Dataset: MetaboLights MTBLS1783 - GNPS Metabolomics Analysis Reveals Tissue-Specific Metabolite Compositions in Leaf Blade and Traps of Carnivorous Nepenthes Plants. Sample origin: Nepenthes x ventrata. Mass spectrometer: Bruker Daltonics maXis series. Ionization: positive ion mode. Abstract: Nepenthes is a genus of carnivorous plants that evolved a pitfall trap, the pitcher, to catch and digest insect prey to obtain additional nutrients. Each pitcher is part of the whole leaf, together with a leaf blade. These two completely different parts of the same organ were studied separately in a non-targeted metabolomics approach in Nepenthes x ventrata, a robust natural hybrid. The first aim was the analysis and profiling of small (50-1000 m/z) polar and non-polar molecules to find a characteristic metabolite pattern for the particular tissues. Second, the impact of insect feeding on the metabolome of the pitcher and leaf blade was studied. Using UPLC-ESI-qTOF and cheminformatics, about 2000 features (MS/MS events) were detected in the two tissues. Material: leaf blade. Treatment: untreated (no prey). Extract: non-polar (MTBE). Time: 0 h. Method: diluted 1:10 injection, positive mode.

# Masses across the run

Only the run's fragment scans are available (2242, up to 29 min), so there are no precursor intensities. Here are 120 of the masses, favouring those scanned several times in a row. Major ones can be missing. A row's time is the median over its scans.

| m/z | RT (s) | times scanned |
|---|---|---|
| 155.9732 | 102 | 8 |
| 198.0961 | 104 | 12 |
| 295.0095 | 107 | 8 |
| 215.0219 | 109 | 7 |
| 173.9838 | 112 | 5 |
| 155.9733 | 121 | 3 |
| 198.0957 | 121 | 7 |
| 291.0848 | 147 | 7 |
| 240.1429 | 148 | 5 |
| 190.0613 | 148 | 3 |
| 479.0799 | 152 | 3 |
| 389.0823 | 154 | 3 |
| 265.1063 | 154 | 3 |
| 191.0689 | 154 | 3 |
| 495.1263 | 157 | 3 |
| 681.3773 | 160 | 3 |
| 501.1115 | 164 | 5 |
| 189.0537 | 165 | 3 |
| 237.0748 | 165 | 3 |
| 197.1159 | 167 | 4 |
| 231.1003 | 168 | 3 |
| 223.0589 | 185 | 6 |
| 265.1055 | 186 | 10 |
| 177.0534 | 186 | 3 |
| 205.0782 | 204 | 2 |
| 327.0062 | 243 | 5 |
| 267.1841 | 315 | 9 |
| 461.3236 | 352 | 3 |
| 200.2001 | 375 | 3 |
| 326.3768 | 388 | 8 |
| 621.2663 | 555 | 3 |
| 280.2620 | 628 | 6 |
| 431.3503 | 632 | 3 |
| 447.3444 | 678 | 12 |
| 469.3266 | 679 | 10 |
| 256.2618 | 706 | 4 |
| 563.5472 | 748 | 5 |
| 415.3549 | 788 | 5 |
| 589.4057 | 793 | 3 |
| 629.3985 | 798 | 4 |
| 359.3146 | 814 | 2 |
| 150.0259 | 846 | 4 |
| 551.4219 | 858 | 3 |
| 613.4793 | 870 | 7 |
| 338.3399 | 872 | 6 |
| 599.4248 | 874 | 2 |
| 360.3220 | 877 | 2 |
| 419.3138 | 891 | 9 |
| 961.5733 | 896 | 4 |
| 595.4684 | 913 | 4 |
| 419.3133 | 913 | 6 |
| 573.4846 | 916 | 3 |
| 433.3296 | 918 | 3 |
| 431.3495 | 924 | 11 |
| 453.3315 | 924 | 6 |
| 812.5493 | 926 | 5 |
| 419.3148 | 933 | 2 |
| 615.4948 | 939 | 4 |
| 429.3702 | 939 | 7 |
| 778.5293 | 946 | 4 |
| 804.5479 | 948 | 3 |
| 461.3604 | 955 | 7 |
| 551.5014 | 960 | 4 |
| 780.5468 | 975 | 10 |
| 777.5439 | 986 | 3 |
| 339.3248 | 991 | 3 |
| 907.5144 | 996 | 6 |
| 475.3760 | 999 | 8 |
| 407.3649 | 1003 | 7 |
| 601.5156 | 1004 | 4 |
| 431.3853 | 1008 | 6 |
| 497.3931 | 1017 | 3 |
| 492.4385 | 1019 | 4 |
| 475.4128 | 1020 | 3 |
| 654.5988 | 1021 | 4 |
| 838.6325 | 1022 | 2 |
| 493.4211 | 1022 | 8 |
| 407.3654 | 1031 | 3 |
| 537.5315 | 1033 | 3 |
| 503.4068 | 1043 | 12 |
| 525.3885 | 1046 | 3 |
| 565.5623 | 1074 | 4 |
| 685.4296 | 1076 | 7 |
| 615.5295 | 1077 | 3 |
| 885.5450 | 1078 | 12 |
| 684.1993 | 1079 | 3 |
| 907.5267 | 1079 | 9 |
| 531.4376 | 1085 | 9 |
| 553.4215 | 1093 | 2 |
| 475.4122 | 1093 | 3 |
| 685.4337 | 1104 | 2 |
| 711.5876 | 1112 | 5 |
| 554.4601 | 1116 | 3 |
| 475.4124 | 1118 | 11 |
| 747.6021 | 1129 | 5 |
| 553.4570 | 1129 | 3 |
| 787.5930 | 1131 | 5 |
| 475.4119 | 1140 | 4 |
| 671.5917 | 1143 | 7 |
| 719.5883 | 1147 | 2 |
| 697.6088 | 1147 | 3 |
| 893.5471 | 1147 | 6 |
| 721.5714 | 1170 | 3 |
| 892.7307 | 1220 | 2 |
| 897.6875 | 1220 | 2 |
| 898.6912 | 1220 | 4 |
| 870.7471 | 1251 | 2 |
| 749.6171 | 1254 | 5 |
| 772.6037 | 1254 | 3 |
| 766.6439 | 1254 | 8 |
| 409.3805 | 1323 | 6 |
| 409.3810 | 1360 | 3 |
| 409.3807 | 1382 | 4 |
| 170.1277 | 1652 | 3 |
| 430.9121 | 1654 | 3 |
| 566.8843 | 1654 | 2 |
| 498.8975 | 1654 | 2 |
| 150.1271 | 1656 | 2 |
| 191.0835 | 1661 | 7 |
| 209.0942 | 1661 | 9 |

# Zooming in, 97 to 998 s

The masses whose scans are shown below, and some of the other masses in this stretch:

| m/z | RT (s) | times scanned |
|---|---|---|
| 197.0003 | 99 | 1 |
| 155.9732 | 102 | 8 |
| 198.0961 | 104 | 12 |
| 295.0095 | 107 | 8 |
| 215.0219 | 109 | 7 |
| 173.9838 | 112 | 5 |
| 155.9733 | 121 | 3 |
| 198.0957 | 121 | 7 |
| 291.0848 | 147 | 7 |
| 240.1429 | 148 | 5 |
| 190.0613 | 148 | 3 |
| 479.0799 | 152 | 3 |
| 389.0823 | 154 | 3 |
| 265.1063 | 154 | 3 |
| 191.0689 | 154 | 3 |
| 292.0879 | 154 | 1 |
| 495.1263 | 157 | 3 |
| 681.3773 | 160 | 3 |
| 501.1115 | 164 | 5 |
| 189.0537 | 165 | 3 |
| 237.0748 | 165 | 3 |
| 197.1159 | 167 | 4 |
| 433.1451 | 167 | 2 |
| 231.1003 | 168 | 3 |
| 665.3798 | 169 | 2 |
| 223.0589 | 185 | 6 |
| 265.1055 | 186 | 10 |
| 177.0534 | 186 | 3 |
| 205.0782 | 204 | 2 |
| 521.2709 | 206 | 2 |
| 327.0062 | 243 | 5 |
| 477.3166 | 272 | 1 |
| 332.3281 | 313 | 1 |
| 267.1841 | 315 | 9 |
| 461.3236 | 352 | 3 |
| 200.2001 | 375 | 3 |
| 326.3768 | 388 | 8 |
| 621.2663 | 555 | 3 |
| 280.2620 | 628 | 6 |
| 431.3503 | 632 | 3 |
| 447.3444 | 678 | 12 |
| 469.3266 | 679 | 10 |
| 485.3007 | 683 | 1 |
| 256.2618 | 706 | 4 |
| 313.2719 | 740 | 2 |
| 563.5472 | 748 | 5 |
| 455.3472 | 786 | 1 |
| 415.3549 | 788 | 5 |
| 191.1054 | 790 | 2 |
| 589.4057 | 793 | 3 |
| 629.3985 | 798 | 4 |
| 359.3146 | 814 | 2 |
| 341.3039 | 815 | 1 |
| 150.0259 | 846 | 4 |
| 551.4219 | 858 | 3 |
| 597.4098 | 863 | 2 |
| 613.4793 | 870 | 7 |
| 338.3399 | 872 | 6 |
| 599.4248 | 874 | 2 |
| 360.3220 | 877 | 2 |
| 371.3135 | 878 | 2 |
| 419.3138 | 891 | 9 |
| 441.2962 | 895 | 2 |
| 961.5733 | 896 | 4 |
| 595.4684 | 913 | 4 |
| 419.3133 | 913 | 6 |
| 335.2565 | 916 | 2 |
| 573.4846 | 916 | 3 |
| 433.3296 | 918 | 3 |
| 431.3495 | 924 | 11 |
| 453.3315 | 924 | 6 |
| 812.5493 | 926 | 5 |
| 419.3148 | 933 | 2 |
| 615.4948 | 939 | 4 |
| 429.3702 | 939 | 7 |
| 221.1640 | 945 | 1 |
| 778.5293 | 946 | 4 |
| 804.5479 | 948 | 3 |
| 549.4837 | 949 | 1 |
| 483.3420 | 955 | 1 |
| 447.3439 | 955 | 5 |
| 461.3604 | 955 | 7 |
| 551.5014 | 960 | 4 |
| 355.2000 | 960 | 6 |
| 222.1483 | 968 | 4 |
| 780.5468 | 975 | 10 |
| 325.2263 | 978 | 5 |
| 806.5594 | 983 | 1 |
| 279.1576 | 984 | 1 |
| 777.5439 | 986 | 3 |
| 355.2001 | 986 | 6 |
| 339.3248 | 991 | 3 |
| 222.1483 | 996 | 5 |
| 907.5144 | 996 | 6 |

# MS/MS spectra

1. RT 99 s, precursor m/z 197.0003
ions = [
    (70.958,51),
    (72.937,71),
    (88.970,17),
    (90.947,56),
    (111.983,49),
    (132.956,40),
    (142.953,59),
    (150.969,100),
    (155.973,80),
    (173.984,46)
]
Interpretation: Reads as inorganic or metal-containing ion. (p = 0.80)

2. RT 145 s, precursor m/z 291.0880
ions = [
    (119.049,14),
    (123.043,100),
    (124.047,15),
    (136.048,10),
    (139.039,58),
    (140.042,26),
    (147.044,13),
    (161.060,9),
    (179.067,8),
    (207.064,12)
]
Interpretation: No formula scored well. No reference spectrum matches.

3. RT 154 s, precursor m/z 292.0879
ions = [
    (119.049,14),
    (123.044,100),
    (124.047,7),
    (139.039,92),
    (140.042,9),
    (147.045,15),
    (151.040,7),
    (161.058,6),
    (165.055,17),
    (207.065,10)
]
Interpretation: Tentatively epicatechin, Oc1cc(O)c2c(c1)OC(c1ccc(O)c(O)c1)C(O)C2 or a related isomer (C15H14O6, [M+H]+). What was isolated is the M+1 isotope of that ion. (p = 0.62)

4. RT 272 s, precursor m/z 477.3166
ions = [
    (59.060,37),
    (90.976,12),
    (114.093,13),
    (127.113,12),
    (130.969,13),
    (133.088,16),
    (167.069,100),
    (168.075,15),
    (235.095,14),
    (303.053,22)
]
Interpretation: By mass alone: 59.060 C2H7N2+. No formula scored well. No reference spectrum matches.

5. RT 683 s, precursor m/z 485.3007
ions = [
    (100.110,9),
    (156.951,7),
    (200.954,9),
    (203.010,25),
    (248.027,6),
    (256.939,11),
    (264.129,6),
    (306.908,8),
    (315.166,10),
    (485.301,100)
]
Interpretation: Tentative composition C28H46KO4+. Another ion of the same compound would help confirm this.

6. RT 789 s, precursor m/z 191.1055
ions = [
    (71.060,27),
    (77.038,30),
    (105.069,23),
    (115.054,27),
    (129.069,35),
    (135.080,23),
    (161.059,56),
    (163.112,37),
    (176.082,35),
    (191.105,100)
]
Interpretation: Ion formula C12H15O2+; adduct and structure open. (p = 0.99).
Candidates for C12H14O2 [M+H]+, with the chance of each: 0.47 Ligustilide, CCCC=C1OC(=O)C2=C1CCC=C2; 0.06 3,4,6,7,8,9-hexahydro-2H-dibenzofuran-1-one, O=C1CCCc2oc3c(c21)CCCC3; 0.03 Cc1cc(O)cc2c1OC(C)(C)C=C2; 0.44 other
Peaks: m/z 191.105 C12H15O2+ (precursor); m/z 163.112 C11H15O+ loss of CO; m/z 161.059 C10H9O2+ loss of C2H6; m/z 135.080 C9H11O+ loss of C3H4O; m/z 115.054 C9H7+ loss of C3H8O2; m/z 105.069 C8H9+ loss of C4H6O2; m/z 77.038 C6H5+

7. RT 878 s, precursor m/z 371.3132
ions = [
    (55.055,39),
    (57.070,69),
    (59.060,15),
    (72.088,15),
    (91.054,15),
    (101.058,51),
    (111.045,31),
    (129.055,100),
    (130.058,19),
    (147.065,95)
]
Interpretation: Ion formula C22H43O4+; adduct and structure open. (p = 1.00).
Peaks: m/z 147.065 C6H11O4+; m/z 129.055 C6H9O3+; m/z 111.045 C6H7O2+; m/z 91.054 C7H7+; m/z 57.070 C4H9+; m/z 55.055 C4H7+

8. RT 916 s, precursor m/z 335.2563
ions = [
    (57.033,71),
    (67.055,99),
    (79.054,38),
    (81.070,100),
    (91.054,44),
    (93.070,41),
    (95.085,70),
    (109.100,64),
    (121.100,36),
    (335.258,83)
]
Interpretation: Tentatively the lipid MG 18:3 (C21H36O4, [M+H-H2O]+). (p = 0.57).
Peaks: m/z 335.258 C21H35O3+ (precursor); m/z 95.085 C7H11+; m/z 93.070 C7H9+; m/z 91.054 C7H7+; m/z 81.070 C6H9+; m/z 79.054 C6H7+; m/z 67.055 C5H7+; m/z 57.033 C3H5O+

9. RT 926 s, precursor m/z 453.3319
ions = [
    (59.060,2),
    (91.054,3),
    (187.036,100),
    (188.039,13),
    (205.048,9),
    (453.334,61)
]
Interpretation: Tentative composition C28H46NaO3+. (p = 0.58).
Candidates for C28H46O3 [M+Na]+, with the chance of each: 0.11 Cc1c(O)cc2c(c1C=O)OC(C)(CCCC(C)CCCC(C)CCCC(C)C)CC2; 0.10 Cc1cc(O)c(C=O)c2c1OC(C)(CCCC(C)CCCC(C)CCCC(C)C)CC2; 0.06 CC(=O)c1c(O)ccc2c1OC(C)(CCCC(C)CCCC(C)CCCC(C)C)CC2; 0.04 CC(=O)c1cc2c(cc1O)OC(C)(CCCC(C)CCCC(C)CCCC(C)C)CC2; 0.69 other
Peaks: m/z 453.334 C28H46NaO3+ (precursor); m/z 187.036 C9H8NaO3+

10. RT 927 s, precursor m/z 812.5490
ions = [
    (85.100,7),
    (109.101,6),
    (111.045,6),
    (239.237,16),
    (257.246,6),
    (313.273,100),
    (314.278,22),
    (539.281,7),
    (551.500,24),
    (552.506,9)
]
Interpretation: The fragments point to sulfoquinovosyldiacylglycerol: SQDG 16:0_16:0, C41H78O12S, [M+NH4]+.
Peaks: m/z 313.273 C19H37O3+; m/z 239.237 C16H31O+; m/z 109.101 C8H13+; m/z 85.100 C6H13+

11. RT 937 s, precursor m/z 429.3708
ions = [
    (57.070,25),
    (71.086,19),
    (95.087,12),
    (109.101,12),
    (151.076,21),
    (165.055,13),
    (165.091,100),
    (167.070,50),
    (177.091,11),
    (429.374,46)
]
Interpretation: Ion formula C29H49O2+; adduct and structure open. (p = 0.97).
Peaks: m/z 429.374 C29H49O2+ (precursor); m/z 177.091 C11H13O2+; m/z 165.091 C10H13O2+; m/z 151.076 C9H11O2+; m/z 109.101 C8H13+; m/z 71.086 C5H11+; m/z 57.070 C4H9+

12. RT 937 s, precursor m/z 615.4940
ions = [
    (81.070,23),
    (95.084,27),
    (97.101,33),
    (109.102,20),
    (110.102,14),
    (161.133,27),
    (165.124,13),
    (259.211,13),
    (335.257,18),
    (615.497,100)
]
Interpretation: Tentative composition C39H67O5+.

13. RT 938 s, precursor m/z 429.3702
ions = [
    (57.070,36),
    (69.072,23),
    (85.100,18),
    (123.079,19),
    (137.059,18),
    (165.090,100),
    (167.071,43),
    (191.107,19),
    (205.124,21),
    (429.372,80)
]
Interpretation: Ion formula C29H49O2+; adduct and structure open. (p = 0.98).
Peaks: m/z 429.372 C29H49O2+ (precursor); m/z 191.107 C12H15O2+; m/z 165.090 C10H13O2+; m/z 137.059 C8H9O2+; m/z 85.100 C6H13+; m/z 57.070 C4H9+

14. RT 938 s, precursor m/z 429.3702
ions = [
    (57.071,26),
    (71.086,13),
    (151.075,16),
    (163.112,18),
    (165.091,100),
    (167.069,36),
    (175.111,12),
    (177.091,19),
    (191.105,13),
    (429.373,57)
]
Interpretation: Ion formula C29H49O2+; adduct and structure open. (p = 0.98).
Peaks: m/z 429.373 C29H49O2+ (precursor); m/z 177.091 C11H13O2+; m/z 165.091 C10H13O2+; m/z 163.112 C11H15O+; m/z 151.075 C9H11O2+; m/z 71.086 C5H11+; m/z 57.071 C4H9+

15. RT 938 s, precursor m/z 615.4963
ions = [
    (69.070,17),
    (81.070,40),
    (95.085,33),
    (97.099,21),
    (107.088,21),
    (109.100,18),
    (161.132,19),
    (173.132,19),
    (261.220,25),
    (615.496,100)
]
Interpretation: Ion formula C39H67O5+; adduct and structure open. (p = 0.96).
Peaks: m/z 615.496 C39H67O5+ (precursor); m/z 261.220 C18H29O+; m/z 173.132 C13H17+; m/z 161.132 C12H17+; m/z 109.100 C8H13+; m/z 95.085 C7H11+; m/z 81.070 C6H9+; m/z 69.070 C5H9+

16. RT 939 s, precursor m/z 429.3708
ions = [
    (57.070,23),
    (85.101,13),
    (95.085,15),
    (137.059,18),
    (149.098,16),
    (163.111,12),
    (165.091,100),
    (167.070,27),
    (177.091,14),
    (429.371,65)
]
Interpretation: Ion formula C29H49O2+; adduct and structure open. (p = 0.98).
Peaks: m/z 429.371 C29H49O2+ (precursor); m/z 177.091 C11H13O2+; m/z 165.091 C10H13O2+; m/z 163.111 C11H15O+; m/z 137.059 C8H9O2+; m/z 95.085 C7H11+; m/z 85.101 C6H13+; m/z 57.070 C4H9+

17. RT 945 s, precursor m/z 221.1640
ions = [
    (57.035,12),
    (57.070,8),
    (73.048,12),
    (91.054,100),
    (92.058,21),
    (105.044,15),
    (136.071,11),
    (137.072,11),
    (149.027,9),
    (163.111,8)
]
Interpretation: Tentative composition C13H21N2O+. (p = 0.61).
Peaks: m/z 163.111 C11H15O+ loss of C2H6N2; m/z 137.072 C7H9N2O+ loss of C6H12; m/z 105.044 C6H5N2+; m/z 91.054 C7H7+; m/z 57.070 C4H9+

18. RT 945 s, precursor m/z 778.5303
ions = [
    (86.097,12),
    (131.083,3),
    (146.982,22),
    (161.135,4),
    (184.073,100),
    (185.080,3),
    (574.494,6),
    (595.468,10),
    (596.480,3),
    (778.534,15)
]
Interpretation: Lipid PC 36:6 (C44H76NO8P, [M+H]+); chains and positions are not fixed. (p = 0.95).
Peaks: m/z 778.534 C44H77NO8P+ (precursor); m/z 595.468 C32H68O7P+; m/z 574.494 C33H69NO4P+; m/z 184.073 C5H15NO4P+

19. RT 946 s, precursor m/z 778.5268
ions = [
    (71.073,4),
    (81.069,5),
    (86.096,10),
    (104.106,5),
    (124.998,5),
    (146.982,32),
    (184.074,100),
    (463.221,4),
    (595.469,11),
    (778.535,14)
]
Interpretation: Ion formula C42H78NNaO8P+; adduct and structure open. (p = 0.97). Class: Glycerophospholipids.
Peaks: m/z 778.535 C42H78NNaO8P+ (precursor); m/z 463.221 C23H37NaO6P+; m/z 146.982 C2H5NaO4P+; m/z 104.106 C5H14NO+; m/z 86.096 C5H12N+; m/z 81.069 C6H9+

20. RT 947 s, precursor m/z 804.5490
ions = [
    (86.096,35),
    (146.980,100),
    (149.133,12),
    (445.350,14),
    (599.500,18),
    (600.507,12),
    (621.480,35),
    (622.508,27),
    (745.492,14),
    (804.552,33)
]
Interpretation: Ion formula C44H80NNaO8P+; adduct and structure open. (p = 0.94). Class: Glycerophospholipids. This scan alone may not settle the call.
Peaks: m/z 804.552 C44H80NNaO8P+ (precursor); m/z 600.507 C33H72NNaO4P+; m/z 149.133 C11H17+; m/z 86.096 C5H12N+

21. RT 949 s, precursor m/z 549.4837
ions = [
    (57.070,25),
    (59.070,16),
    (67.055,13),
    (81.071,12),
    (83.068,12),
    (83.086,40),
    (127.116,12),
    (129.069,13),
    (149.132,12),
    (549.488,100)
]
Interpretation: By mass alone: 129.069 C10H9+, 57.070 C4H9+. No formula scored well. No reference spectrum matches.

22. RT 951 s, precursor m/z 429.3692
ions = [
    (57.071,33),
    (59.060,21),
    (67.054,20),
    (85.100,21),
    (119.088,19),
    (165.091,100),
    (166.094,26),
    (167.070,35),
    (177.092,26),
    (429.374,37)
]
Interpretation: Ion formula C29H49O2+; adduct and structure open.

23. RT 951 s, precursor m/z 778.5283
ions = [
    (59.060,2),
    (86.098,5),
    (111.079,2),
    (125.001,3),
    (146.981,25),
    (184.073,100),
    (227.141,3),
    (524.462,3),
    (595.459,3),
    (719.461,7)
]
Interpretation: Ion formula C42H78NNaO8P+; adduct and structure open. (p = 0.97). Class: Glycerophospholipids.
Peaks: m/z 719.461 C39H69NaO8P+ loss of C3H9N; m/z 146.981 C2H5NaO4P+

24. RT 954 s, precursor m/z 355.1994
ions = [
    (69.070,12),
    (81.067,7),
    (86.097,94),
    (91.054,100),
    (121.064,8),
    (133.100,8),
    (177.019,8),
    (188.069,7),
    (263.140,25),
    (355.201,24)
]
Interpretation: Ion formula C21H27N2O3+; adduct and structure open. (p = 0.99).
Peaks: m/z 355.201 C21H27N2O3+ (precursor); m/z 121.064 C8H9O+; m/z 91.054 C7H7+; m/z 86.097 C5H12N+; m/z 69.070 C5H9+

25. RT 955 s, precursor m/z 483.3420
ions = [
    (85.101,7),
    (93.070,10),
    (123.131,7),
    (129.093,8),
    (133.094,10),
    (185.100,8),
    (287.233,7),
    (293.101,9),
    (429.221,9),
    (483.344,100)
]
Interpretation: Ion formula C29H48NaO4+; adduct and structure open. Another ion of the same compound would help confirm this.

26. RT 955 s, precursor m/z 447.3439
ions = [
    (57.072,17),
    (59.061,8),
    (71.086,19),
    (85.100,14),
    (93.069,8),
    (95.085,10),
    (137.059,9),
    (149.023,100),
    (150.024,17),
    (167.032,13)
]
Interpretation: Ion formula C28H47O4+; adduct and structure open. (p = 1.00). Class: Benzene and substituted derivatives.
Peaks: m/z 149.023 C8H5O3+; m/z 137.059 C8H9O2+; m/z 95.085 C7H11+; m/z 93.069 C7H9+; m/z 85.100 C6H13+; m/z 71.086 C5H11+

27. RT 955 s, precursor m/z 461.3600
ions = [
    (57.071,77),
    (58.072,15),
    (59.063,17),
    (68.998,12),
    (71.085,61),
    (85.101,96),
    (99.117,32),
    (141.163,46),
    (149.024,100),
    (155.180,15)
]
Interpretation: Tentatively CC(C)CCCCCCCCOC(=O)c1ccccc1C(=O)OCCCCCCCC(C)C or a related isomer (C29H48O4, [M+H]+). (p = 0.50). Class: Benzene and substituted derivatives.
Candidates for C29H48O4 [M+H]+, with the chance of each: 0.15 CC(C)CCCCCCCCOC(=O)c1ccccc1C(=O)OCCCCCCCC(C)C; 0.08 1-O-decyl 2-O-undecyl benzene-1,2-dicarboxylate, CCCCCCCCCCCOC(=O)c1ccccc1C(=O)OCCCCCCCCCC; 0.05 CC(C)CCCCCCCCCCOC(=O)c1ccccc1C(=O)OCCCCCC(C)C; 0.04 1-O-decyl 2-O-(9-methyldecyl) benzene-1,2-dicarboxylate, CCCCCCCCCCOC(=O)c1ccccc1C(=O)OCCCCCCCCC(C)C; 0.03 2-O-(8-methylnonyl) 1-O-undecyl benzene-1,2-dicarboxylate, CCCCCCCCCCCOC(=O)c1ccccc1C(=O)OCCCCCCCC(C)C; 0.65 other
Peaks: m/z 155.180 C11H23+; m/z 149.024 C8H5O3+; m/z 141.163 C10H21+; m/z 99.117 C7H15+; m/z 85.101 C6H13+; m/z 71.085 C5H11+; m/z 68.998 C3HO2+; m/z 57.071 C4H9+

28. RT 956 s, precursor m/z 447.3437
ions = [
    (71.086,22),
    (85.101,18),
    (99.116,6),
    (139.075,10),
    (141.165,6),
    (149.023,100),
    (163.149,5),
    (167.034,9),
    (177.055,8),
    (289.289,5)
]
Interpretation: [M+H]+ of C28H46O4; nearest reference CC(CCC(=O)OCC=CCO)C1CCC2C3CCC4CC(O)CCC4(C)C3CCC12C, or a close isomer. Ambiguous: CC(CCC(=O)OCC=CCO)C1CCC2C3C(O)CC4CCCCC4(C)C3CCC12C fits too.
Peaks: m/z 167.034 C8H7O4+; m/z 149.023 C8H5O3+; m/z 99.116 C7H15+; m/z 85.101 C6H13+; m/z 71.086 C5H11+

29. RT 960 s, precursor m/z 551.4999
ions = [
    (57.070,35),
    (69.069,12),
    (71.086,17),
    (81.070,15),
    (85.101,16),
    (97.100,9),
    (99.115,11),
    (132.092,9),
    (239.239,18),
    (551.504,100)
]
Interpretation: Ion formula C35H67O4+; adduct and structure open.

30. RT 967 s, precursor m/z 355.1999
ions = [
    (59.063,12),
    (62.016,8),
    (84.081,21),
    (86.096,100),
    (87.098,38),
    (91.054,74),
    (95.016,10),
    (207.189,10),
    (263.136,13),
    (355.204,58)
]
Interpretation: By mass alone: 91.054 C7H7+, 86.096 C5H12N+, 84.081 C5H10N+. No formula scored well. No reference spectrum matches.

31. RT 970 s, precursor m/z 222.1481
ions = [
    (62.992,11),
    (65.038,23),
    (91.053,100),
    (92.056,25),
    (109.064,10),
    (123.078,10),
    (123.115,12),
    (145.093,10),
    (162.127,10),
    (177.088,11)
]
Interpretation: Tentative composition C13H20NO2+. (p = 0.87).
Peaks: m/z 162.127 C11H16N+ loss of C2H4O2; m/z 91.053 C7H7+; m/z 65.038 C5H5+

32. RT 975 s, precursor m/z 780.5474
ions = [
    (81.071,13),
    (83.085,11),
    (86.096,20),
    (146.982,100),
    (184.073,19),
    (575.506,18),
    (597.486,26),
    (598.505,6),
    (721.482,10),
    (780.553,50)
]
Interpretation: Likely formula C42H80NO8P ([M+Na]+, ion C42H80NNaO8P+). (p = 0.92). Class: Glycerophospholipids.
Peaks: m/z 780.553 C42H80NNaO8P+ (precursor); m/z 146.982 C2H5NaO4P+; m/z 86.096 C5H12N+; m/z 83.085 C6H11+; m/z 81.071 C6H9+

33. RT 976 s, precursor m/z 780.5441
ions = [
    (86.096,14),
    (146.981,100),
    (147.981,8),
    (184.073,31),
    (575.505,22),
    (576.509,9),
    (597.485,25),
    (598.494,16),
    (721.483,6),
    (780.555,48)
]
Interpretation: Tentatively the lipid PC 34:2 (C42H80NO8P, [M+Na]+). (p = 0.56).
Peaks: m/z 575.505 C37H67O4+; m/z 146.981 C2H5NaO4P+; m/z 86.096 C5H12N+

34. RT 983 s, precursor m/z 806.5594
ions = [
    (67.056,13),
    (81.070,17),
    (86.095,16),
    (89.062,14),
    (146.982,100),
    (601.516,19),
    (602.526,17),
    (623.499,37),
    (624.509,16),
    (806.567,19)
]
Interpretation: Tentatively the lipid PC 36:3 (C44H82NO8P, [M+Na]+). (p = 0.58).
Peaks: m/z 806.567 C44H82NNaO8P+ (precursor); m/z 146.982 C2H5NaO4P+; m/z 81.070 C6H9+

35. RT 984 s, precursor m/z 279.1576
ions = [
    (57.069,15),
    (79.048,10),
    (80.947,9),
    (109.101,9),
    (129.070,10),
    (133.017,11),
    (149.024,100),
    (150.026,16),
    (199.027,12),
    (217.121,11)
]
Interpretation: Likely formula C16H22O4 ([M+H]+, ion C16H23O4+). (p = 0.87). Class: Benzene and substituted derivatives.
Candidates for C16H22O4 [M+H]+, with the chance of each: 0.29 Dibutyl phthalate, CCCCOC(=O)c1ccccc1C(=O)OCCCC; 0.09 O=C1CCC2(CC1)OOC1(O2)C2CC3CC(C2)CC1C3; 0.05 Diisobutyl phthalate, CC(C)COC(=O)c1ccccc1C(=O)OCC(C)C; 0.57 other
Peaks: m/z 217.121 C14H17O2+ loss of C2H6O2; m/z 149.024 C8H5O3+; m/z 129.070 C10H9+; m/z 109.101 C8H13+; m/z 57.069 C4H9+

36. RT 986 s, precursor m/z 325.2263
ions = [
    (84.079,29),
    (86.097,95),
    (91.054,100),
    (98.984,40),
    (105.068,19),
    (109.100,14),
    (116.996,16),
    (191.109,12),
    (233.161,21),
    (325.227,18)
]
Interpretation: Ion formula C21H29N2O+; adduct and structure open. (p = 0.93). Class: Carboxylic acids and derivatives. This scan alone may not settle the call.
Peaks: m/z 325.227 C21H29N2O+ (precursor); m/z 91.054 C7H7+; m/z 86.097 C5H12N+

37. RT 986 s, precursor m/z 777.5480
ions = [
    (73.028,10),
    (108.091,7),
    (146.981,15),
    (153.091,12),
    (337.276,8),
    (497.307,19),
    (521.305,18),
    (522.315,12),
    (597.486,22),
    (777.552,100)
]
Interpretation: By mass alone: 73.028 C3H5O2+. No formula scored well. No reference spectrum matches.

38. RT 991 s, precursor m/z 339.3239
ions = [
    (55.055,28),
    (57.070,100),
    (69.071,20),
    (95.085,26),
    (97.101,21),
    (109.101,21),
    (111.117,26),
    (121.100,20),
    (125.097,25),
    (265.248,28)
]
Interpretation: Ion formula C22H43O2+; adduct and structure open. (p = 1.00). Class: Fatty Acyls.
Peaks: m/z 121.100 C9H13+; m/z 111.117 C8H15+; m/z 109.101 C8H13+; m/z 97.101 C7H13+; m/z 95.085 C7H11+; m/z 57.070 C4H9+; m/z 55.055 C4H7+

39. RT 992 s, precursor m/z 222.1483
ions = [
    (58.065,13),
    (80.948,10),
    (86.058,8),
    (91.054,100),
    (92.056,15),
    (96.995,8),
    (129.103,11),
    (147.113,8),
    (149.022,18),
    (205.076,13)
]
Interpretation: Tentative composition C13H20NO2+. (p = 0.80).
Peaks: m/z 91.054 C7H7+; m/z 58.065 C3H8N+

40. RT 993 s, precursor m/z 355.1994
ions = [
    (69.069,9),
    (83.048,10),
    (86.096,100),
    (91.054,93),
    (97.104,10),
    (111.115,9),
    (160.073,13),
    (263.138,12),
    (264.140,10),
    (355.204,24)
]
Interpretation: Tentative composition C21H27N2O3+. This scan alone may not settle the call. (p = 0.79).
Peaks: m/z 355.204 C21H27N2O3+ (precursor); m/z 263.138 C14H19N2O3+ loss of C7H8; m/z 91.054 C7H7+; m/z 86.096 C5H12N+

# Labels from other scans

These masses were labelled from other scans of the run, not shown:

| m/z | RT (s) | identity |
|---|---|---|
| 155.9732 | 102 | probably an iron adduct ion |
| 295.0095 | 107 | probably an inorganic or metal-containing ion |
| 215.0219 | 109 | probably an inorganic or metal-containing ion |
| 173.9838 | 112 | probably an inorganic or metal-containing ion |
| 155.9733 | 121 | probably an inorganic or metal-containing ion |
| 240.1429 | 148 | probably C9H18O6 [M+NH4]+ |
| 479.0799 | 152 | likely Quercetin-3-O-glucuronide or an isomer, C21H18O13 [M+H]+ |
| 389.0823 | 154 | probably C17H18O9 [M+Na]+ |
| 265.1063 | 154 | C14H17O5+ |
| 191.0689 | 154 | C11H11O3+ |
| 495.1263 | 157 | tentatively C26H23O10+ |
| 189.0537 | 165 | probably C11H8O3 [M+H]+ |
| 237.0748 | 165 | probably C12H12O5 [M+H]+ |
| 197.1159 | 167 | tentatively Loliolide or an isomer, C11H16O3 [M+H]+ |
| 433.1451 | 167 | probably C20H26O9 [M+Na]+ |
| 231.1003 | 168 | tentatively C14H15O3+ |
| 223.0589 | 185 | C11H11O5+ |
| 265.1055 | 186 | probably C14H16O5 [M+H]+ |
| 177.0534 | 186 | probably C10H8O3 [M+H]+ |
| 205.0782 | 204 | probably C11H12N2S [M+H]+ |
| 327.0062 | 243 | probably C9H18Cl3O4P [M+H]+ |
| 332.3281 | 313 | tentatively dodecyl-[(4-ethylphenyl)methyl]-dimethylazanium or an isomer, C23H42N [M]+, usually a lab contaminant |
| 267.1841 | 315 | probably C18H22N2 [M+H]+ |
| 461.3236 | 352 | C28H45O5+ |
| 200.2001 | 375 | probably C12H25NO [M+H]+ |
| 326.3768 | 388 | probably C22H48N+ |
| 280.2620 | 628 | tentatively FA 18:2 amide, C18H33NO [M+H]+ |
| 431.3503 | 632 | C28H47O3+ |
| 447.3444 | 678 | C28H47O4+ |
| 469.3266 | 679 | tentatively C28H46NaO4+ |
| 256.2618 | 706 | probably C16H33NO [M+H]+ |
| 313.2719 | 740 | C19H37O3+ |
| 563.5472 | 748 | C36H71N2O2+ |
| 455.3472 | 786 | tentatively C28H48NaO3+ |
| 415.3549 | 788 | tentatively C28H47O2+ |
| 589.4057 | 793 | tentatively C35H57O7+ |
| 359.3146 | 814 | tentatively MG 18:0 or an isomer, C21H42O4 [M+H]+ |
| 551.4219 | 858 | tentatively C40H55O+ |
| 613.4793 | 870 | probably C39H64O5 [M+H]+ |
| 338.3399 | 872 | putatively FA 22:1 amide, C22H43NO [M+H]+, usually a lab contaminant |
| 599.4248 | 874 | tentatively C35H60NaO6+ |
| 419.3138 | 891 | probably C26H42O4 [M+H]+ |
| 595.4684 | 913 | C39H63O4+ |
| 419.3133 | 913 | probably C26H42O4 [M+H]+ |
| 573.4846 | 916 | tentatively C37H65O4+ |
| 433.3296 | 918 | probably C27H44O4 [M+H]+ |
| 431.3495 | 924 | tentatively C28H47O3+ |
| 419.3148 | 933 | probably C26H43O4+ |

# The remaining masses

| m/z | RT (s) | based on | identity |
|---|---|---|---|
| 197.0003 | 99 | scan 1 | probably an inorganic or metal-containing ion |
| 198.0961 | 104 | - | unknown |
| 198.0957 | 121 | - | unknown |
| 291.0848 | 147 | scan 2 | unknown |
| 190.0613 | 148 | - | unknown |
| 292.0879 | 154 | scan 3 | perhaps an isotope peak of C15H15O6+ |
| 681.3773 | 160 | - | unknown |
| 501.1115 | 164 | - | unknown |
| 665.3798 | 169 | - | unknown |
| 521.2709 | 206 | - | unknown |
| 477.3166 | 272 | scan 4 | unknown |
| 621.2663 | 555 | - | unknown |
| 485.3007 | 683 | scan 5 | tentatively C28H46KO4+ |
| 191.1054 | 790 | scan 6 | C12H15O2+ |
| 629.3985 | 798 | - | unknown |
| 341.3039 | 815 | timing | probably [M+H-H2O]+ of the molecule that gives 359.3146 (tentatively MG 18:0 or an isomer) |
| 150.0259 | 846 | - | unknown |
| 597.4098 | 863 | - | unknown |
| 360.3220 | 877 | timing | probably [M+Na]+ of the molecule that gives 338.3399 (putatively FA 22:1 amide), usually a lab contaminant |
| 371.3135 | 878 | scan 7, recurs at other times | C22H43O4+ (perhaps background, or a peak's tail) |
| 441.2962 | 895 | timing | probably [M+Na]+ of the molecule that gives 419.3138 (C26H42O4) |
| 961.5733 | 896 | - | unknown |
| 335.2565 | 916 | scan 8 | tentatively MG 18:3, C21H36O4 [M+H-H2O]+ |
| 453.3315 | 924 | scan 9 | tentatively C28H46NaO3+ |
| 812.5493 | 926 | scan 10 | SQDG 16:0_16:0, C41H78O12S [M+NH4]+ |
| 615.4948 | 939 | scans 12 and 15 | tentatively C39H67O5+ |
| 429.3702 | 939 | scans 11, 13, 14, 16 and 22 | C29H49O2+ |
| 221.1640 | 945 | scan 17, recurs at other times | tentatively C13H21N2O+ (perhaps background, or a peak's tail) |
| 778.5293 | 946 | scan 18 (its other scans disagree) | PC 36:6, C44H76NO8P [M+H]+ |
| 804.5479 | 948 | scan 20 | probably C44H80NNaO8P+ |
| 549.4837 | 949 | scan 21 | unknown |
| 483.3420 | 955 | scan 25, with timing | probably [M+Na]+ of the molecule that gives 461.3604 (C29H48O4), usually a lab contaminant |
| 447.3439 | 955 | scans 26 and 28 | tentatively CC(CCC(=O)OCC=CCO)C1CCC2C3CCC4CC(O)CCC4(C)C3CCC12C or an isomer, C28H46O4 [M+H]+ |
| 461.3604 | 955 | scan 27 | tentatively CC(C)CCCCCCCCOC(=O)c1ccccc1C(=O)OCCCCCCCC(C)C or an isomer, C29H48O4 [M+H]+, usually a lab contaminant |
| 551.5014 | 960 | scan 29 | probably C35H67O4+ |
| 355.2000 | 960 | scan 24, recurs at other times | C21H27N2O3+ (perhaps background, or a peak's tail) |
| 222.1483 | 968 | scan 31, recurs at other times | tentatively C13H20NO2+ (perhaps background, or a peak's tail) |
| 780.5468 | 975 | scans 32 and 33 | tentatively PC 34:2, C42H80NO8P [M+Na]+ |
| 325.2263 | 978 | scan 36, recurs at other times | probably C21H29N2O+ (perhaps background, or a peak's tail) |
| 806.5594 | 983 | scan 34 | tentatively PC 36:3, C44H82NO8P [M+Na]+ |
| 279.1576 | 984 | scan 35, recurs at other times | probably C16H22O4 [M+H]+ (perhaps background, or a peak's tail) |
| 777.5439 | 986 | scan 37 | unknown |
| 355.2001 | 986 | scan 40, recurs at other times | tentatively C21H27N2O3+ (perhaps background, or a peak's tail) |
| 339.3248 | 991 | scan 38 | C22H43O2+ |
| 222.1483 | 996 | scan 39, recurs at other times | tentatively C13H20NO2+ (perhaps background, or a peak's tail) |
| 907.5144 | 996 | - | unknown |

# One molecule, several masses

- At 814 s, 2 masses probably come from one molecule, tentatively MG 18:0 or an isomer (C21H42O4): 359.3146 [M+H]+ and 341.3039 [M+H-H2O]+.
- At 872 s, 2 masses probably come from one molecule, putatively FA 22:1 amide (C22H43NO), usually a lab contaminant: 338.3399 [M+H]+ and 360.3220 [M+Na]+.
- At 891 s, 2 masses probably come from one molecule, C26H42O4: 419.3138 [M+H]+ and 441.2962 [M+Na]+.
- At 955 s, 2 masses probably come from one molecule, tentatively CC(C)CCCCCCCCOC(=O)c1ccccc1C(=O)OCCCCCCCC(C)C or an isomer (C29H48O4), usually a lab contaminant: 461.3604 [M+H]+ and 483.3420 [M+Na]+.